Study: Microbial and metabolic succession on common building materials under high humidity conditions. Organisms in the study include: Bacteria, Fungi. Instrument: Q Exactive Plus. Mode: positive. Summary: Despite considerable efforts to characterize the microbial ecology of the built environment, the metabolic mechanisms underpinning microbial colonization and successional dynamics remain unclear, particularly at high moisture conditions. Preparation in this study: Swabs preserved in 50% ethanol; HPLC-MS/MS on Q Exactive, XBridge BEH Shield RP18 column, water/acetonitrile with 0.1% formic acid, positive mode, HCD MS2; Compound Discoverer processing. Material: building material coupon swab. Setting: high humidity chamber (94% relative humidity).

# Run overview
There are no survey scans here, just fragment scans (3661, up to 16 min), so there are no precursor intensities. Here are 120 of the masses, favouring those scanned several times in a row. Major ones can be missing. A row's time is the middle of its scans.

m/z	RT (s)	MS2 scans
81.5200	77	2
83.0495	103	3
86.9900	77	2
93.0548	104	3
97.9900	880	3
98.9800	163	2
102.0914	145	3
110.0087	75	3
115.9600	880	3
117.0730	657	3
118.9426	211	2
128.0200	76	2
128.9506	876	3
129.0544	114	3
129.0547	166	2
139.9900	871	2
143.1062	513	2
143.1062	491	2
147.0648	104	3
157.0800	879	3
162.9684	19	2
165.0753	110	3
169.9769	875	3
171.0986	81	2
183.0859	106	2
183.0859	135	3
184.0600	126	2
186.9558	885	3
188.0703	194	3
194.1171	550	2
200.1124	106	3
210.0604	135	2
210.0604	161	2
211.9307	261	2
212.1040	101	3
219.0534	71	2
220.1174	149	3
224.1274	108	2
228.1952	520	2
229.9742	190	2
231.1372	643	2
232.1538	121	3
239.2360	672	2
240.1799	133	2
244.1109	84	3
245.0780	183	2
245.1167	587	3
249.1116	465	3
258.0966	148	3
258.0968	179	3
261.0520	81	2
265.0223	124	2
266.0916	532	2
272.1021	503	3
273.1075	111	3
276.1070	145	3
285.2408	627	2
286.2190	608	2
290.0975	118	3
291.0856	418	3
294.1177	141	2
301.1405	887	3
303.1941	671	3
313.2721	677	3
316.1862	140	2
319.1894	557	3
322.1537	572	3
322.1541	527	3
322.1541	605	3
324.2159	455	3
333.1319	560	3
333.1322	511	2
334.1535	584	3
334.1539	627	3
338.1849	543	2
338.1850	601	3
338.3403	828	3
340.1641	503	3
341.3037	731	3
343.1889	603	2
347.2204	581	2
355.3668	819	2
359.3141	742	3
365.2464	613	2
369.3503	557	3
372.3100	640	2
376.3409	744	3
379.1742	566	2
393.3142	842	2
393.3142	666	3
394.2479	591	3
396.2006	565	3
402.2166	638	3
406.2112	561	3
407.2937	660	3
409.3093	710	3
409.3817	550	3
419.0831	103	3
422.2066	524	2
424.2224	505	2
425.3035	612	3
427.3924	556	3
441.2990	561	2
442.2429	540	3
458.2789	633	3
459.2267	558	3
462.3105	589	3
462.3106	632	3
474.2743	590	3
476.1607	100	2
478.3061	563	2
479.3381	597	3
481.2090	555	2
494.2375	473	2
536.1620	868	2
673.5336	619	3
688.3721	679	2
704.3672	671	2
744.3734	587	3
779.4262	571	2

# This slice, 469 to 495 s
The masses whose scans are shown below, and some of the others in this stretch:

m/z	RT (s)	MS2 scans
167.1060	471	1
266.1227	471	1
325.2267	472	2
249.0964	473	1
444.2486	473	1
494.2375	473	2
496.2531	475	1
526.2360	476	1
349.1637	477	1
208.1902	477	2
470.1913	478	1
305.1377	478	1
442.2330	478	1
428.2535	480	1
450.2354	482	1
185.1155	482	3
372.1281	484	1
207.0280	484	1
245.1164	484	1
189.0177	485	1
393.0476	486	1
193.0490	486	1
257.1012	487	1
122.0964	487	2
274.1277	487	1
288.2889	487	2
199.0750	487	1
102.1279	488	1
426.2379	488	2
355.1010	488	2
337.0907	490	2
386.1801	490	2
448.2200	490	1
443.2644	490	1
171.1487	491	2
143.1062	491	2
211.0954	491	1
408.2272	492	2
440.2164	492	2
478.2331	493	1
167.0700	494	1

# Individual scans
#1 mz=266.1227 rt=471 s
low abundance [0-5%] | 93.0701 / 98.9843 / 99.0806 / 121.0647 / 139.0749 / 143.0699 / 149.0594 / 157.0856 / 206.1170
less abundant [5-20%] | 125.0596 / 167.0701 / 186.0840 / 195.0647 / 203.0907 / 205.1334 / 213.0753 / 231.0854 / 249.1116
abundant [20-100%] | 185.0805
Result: Likely formula C10H16O7 ([M+NH4]+, ion C10H20NO7+).
Assigned peaks:
231.0854 C10H15O6+ (loss of H2O + NH3)
213.0753 C10H13O5+ (loss of 2 H2O + NH3)
203.0907 C9H15O5+ (loss of CH5NO2)
195.0647 C10H11O4+
185.0805 C9H13O4+
167.0701 C9H11O3+
143.0699 C7H11O3+
125.0596 C7H9O2+

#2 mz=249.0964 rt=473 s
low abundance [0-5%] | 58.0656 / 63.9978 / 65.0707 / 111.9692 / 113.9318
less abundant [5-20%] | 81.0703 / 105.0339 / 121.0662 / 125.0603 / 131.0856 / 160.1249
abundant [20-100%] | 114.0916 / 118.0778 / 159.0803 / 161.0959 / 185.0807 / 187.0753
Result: The ion is C10H17O7+. This ion alone may not settle the call. Some main peaks are unassigned, so the spectrum may be mixed.

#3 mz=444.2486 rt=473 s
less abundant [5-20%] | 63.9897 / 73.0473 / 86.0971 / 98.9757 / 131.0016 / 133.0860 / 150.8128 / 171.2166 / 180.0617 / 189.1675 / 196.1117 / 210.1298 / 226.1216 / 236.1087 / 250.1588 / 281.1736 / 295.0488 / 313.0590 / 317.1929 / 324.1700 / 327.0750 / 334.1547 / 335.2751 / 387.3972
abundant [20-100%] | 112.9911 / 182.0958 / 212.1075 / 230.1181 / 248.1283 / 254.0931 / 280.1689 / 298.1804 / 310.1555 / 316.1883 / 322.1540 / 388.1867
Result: Best ion formula, uncertain: C24H34N3O5+.
Assigned peaks:
388.1867 C20H26N3O5+ (loss of C4H8)
324.1700 C19H22N3O2+
322.1540 C16H22N2O5+•
316.1883 C14H26N3O5+
310.1555 C18H20N3O2+
298.1804 C19H24NO2+
280.1689 C19H22NO+
254.0931 C14H12N3O2+
250.1588 C18H20N+
248.1283 C14H18NO3+
230.1181 C14H16NO2+
226.1216 C15H16NO+
212.1075 C14H14NO+
196.1117 C14H14N+
182.0958 C13H12N+
180.0617 C4H10N3O5+
86.0971 C5H12N+

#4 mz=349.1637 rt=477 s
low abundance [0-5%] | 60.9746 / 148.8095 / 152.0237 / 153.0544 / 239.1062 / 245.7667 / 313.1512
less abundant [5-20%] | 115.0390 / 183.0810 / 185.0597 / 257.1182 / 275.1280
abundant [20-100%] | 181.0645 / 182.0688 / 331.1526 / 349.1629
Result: Best ion formula, uncertain: C19H25O6+. This ion alone may not settle the call.
Assigned peaks:
349.1629 C19H25O6+ (precursor)
331.1526 C19H23O5+ (loss of H2O)
275.1280 C16H19O4+ (loss of C3H6O2)
257.1182 C16H17O3+ (loss of C3H8O3)
185.0597 C12H9O2+
183.0810 C13H11O+
181.0645 C13H9O+
153.0544 C8H9O3+
115.0390 C5H7O3+

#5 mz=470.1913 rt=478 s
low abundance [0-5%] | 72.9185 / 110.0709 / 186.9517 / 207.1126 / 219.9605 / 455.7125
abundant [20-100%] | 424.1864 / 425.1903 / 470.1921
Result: Best ion formula, uncertain: C24H28N3O7+.
Assigned peaks:
470.1921 C24H28N3O7+ (precursor)
424.1864 C23H26N3O5+ (loss of CH2O2)
Structure candidates for C24H27N3O7 [M+H]+, most likely first:
CCCc1c2nc(C(=O)NC(C(=O)O)C(C)CC)cc(NC)c2cc2c(=O)cc(C(=O)O)oc12 (in silico) 14%
other 86%

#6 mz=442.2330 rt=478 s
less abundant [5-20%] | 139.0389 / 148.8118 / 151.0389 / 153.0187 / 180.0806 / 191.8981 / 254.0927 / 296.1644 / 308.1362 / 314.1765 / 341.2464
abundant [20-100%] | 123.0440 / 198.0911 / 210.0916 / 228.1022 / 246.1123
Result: Best ion formula, uncertain: C24H32N3O5+.
Assigned peaks:
314.1765 C19H24NO3+
308.1362 C15H20N2O5+•
296.1644 C19H22NO2+
254.0927 C14H12N3O2+
246.1123 C14H16NO3+
228.1022 C14H14NO2+
210.0916 C14H12NO+
198.0911 C13H12NO+
180.0806 C13H10N+
153.0187 C7H5O4+
151.0389 C8H7O3+
139.0389 C7H7O3+
123.0440 C7H7O2+

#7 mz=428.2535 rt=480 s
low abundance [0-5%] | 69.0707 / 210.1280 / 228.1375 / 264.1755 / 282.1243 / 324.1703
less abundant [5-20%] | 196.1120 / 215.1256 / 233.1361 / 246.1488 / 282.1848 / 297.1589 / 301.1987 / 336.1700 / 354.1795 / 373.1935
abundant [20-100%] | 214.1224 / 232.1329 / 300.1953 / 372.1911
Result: Likely formula C24H33N3O4 ([M+H]+, ion C24H34N3O4+).
Assigned peaks:
372.1911 C20H26N3O4+ (loss of C4H8)
354.1795 C20H24N3O3+ (loss of C4H10O)
300.1953 C19H26NO2+
297.1589 C18H21N2O2+
282.1848 C19H24NO+
246.1488 C15H20NO2+
232.1329 C14H18NO2+
228.1375 C15H18NO+
214.1224 C14H16NO+
196.1120 C14H14N+
69.0707 C5H9+
Structure candidates for C24H33N3O4 [M+H]+, most likely first:
C=CC(C)(C)c1[nH]c2c(CC(O)C(C)(C)O)cccc2c1CC1NC(=O)C(C)NC1=O 8%
Rubrumazine C, C=CC(C)(C)c1[nH]c2ccc(CC(O)C(C)(C)O)cc2c1CC1NC(=O)C(C)NC1=O 5%
other 87%

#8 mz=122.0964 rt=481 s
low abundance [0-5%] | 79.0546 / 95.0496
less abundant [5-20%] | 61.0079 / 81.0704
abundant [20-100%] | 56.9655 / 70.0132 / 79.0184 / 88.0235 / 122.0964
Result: The ion is C8H12N+. This scan alone may not settle the call. Some main peaks are unassigned, so the spectrum may be mixed.

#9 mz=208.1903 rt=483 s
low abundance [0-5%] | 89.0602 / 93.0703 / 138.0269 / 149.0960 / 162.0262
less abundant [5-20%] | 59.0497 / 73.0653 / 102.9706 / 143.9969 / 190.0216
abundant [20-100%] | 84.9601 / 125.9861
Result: Best ion formula, uncertain: C10H26NO3+. This scan alone may not settle the call. Some main peaks are unassigned, so the spectrum may be mixed.

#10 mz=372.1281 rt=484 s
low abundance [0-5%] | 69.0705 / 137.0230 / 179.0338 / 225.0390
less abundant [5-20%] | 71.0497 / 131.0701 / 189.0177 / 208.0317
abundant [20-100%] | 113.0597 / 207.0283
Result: The ion is C16H22NO9+.
Assigned peaks:
207.0283 C10H7O5+
131.0701 C6H11O3+
113.0597 C6H9O2+
71.0497 C4H7O+

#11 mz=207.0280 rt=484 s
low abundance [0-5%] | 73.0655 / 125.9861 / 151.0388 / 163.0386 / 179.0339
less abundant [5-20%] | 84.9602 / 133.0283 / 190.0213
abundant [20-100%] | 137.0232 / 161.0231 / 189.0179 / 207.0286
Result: The ion is C10H7O5+.
Assigned peaks:
207.0286 C10H7O5+ (precursor)
179.0339 C9H7O4+ (loss of CO)
161.0231 C9H5O3+ (loss of CH2O2)
137.0232 C7H5O3+ (loss of C3H2O2)
133.0283 C8H5O2+ (loss of C2H2O3)

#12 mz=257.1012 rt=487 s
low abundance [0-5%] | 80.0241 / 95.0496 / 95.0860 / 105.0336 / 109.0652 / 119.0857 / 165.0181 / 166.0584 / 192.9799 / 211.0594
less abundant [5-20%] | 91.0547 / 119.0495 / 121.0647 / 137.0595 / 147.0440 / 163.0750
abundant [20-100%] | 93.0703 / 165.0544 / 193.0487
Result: Likely formula C12H16O6 ([M+H]+, ion C12H17O6+).
Assigned peaks:
193.0487 C10H9O4+
165.0544 C9H9O3+ (loss of C3H8O3)
163.0750 C10H11O2+ (loss of C2H6O4)
147.0440 C9H7O2+
137.0595 C8H9O2+
121.0647 C8H9O+
119.0495 C8H7O+
95.0496 C6H7O+
93.0703 C7H9+
91.0547 C7H7+

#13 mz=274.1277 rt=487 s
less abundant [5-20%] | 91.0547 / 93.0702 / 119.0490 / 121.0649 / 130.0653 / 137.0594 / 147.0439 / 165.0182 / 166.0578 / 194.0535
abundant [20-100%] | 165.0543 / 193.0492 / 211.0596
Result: Appears at about the same time as scan 12, and the two masses fit one molecule, C12H16O6, as [M+H]+ there and [M+NH4]+ here. So this ion is probably C12H20NO6+.
Assigned peaks:
211.0596 C10H11O5+
193.0492 C10H9O4+
165.0543 C9H9O3+
147.0439 C9H7O2+
137.0594 C8H9O2+
121.0649 C8H9O+
119.0490 C8H7O+
93.0702 C7H9+
91.0547 C7H7+

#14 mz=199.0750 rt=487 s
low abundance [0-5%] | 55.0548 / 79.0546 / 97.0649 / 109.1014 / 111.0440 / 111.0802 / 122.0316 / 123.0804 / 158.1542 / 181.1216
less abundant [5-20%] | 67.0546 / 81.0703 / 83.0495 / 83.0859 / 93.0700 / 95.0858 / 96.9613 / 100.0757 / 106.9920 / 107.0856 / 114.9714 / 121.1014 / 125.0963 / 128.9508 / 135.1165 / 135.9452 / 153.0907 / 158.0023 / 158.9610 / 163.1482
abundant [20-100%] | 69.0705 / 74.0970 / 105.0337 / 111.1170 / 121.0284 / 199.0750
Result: [M+H]+ of C13H10O2; best candidate, uncertain: 4-Hydroxybenzophenone, O=C(c1ccccc1)c1ccc(O)cc1.

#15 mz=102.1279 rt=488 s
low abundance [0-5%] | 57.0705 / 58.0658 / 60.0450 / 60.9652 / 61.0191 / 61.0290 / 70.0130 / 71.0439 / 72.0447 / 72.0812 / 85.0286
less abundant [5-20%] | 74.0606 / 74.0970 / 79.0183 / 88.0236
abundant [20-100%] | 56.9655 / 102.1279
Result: Best ion formula, uncertain: C6H16N+.

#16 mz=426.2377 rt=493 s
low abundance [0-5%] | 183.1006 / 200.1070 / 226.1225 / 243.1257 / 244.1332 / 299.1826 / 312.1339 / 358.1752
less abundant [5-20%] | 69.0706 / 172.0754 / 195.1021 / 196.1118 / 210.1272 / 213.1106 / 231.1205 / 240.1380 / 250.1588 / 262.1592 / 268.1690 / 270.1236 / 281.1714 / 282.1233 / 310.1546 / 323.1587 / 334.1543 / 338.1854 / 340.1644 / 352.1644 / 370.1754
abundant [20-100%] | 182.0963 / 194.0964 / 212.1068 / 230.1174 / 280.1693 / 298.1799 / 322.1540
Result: Likely formula C24H31N3O4 ([M+H]+, ion C24H32N3O4+).
Assigned peaks:
370.1754 C20H24N3O4+ (loss of C4H8)
358.1752 C19H24N3O4+ (loss of C5H8)
352.1644 C20H22N3O3+ (loss of C4H10O)
340.1644 C19H22N3O3+ (loss of C5H10O)
338.1854 C20H24N3O2+ (loss of C4H8O2)
322.1540 C19H20N3O2+
312.1339 C17H18N3O3+
310.1546 C18H20N3O2+
298.1799 C19H24NO2+
282.1233 C16H16N3O2+
280.1693 C19H22NO+
270.1236 C15H16N3O2+
268.1690 C18H22NO+
262.1592 C19H20N+
250.1588 C18H20N+
240.1380 C16H18NO+
230.1174 C14H16NO2+
226.1225 C15H16NO+
212.1068 C14H14NO+
210.1272 C15H16N+
200.1070 C13H14NO+
196.1118 C14H14N+
194.0964 C14H12N+
182.0963 C13H12N+
172.0754 C11H10NO+
69.0706 C5H9+

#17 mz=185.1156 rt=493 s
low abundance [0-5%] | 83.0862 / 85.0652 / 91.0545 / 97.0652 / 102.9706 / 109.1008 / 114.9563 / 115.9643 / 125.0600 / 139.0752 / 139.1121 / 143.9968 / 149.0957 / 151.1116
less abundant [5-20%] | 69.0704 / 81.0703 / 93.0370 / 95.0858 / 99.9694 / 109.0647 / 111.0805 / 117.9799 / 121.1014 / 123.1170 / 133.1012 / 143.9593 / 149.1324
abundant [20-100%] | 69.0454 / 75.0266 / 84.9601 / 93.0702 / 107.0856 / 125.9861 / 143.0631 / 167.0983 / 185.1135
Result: The ion is C10H17O3+. This scan alone may not settle the call. Some main peaks are unassigned, so the spectrum may be mixed.

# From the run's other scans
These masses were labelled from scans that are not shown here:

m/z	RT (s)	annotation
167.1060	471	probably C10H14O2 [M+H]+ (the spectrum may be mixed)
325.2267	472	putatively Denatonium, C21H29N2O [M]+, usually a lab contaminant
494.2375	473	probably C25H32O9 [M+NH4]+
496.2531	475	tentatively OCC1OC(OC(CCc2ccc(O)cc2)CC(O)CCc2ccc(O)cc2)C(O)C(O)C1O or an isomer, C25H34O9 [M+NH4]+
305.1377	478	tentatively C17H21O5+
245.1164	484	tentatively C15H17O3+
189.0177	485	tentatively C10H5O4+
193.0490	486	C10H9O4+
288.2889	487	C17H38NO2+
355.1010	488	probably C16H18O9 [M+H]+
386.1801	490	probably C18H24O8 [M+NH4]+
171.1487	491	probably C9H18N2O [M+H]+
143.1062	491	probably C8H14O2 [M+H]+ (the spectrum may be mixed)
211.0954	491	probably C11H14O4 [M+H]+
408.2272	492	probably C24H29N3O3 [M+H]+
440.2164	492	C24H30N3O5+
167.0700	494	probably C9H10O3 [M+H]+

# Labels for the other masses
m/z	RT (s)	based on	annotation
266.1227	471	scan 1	probably C10H16O7 [M+NH4]+
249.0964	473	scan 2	probably C10H17O7+ (the spectrum may be mixed)
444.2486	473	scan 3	tentatively C24H34N3O5+
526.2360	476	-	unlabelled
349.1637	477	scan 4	tentatively C19H25O6+
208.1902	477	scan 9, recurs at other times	tentatively C10H26NO3+ (the spectrum may be mixed) (perhaps background, or a peak's tail)
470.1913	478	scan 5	tentatively C24H28N3O7+
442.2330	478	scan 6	tentatively C24H32N3O5+
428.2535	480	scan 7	probably C24H33N3O4 [M+H]+
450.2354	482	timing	probably [M+Na]+ of the molecule that gives 428.2535 (C24H33N3O4)
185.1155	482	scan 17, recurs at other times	probably C10H17O3+ (the spectrum may be mixed) (perhaps background, or a peak's tail)
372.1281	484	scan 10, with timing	probably [M+NH4]+ of the molecule that gives 355.1010 (C16H18O9)
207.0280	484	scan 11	C10H7O5+
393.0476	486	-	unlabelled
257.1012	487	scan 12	probably C12H16O6 [M+H]+
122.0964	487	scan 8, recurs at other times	probably C8H12N+ (the spectrum may be mixed) (perhaps background, or a peak's tail)
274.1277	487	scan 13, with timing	probably [M+NH4]+ of the molecule that gives 257.1012 (C12H16O6)
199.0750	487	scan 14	tentatively 4-Hydroxybenzophenone, C13H10O2 [M+H]+, usually a lab contaminant
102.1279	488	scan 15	tentatively C6H16N+
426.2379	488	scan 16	probably C24H31N3O4 [M+H]+
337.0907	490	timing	probably [M+H-H2O]+ of the molecule that gives 355.1010 (C16H18O9)
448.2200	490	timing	probably [M+Na]+ of the molecule that gives 426.2379 (C24H31N3O4)
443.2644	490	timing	probably [M+NH4]+ of the molecule that gives 426.2379 (C24H31N3O4)
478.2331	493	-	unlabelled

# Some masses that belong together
- At 480 s, 2 masses probably come from one molecule, C24H33N3O4: 428.2535 [M+H]+ and 450.2354 [M+Na]+.
- At 487 s, 2 masses probably come from one molecule, C12H16O6: 257.1012 [M+H]+ and 274.1277 [M+NH4]+.
- At 488 s, 3 masses probably come from one molecule, C24H31N3O4: 426.2379 [M+H]+, 448.2200 [M+Na]+ and 443.2644 [M+NH4]+.
- At 488 s, 3 masses probably come from one molecule, C16H18O9: 355.1010 [M+H]+, 372.1281 [M+NH4]+ and 337.0907 [M+H-H2O]+.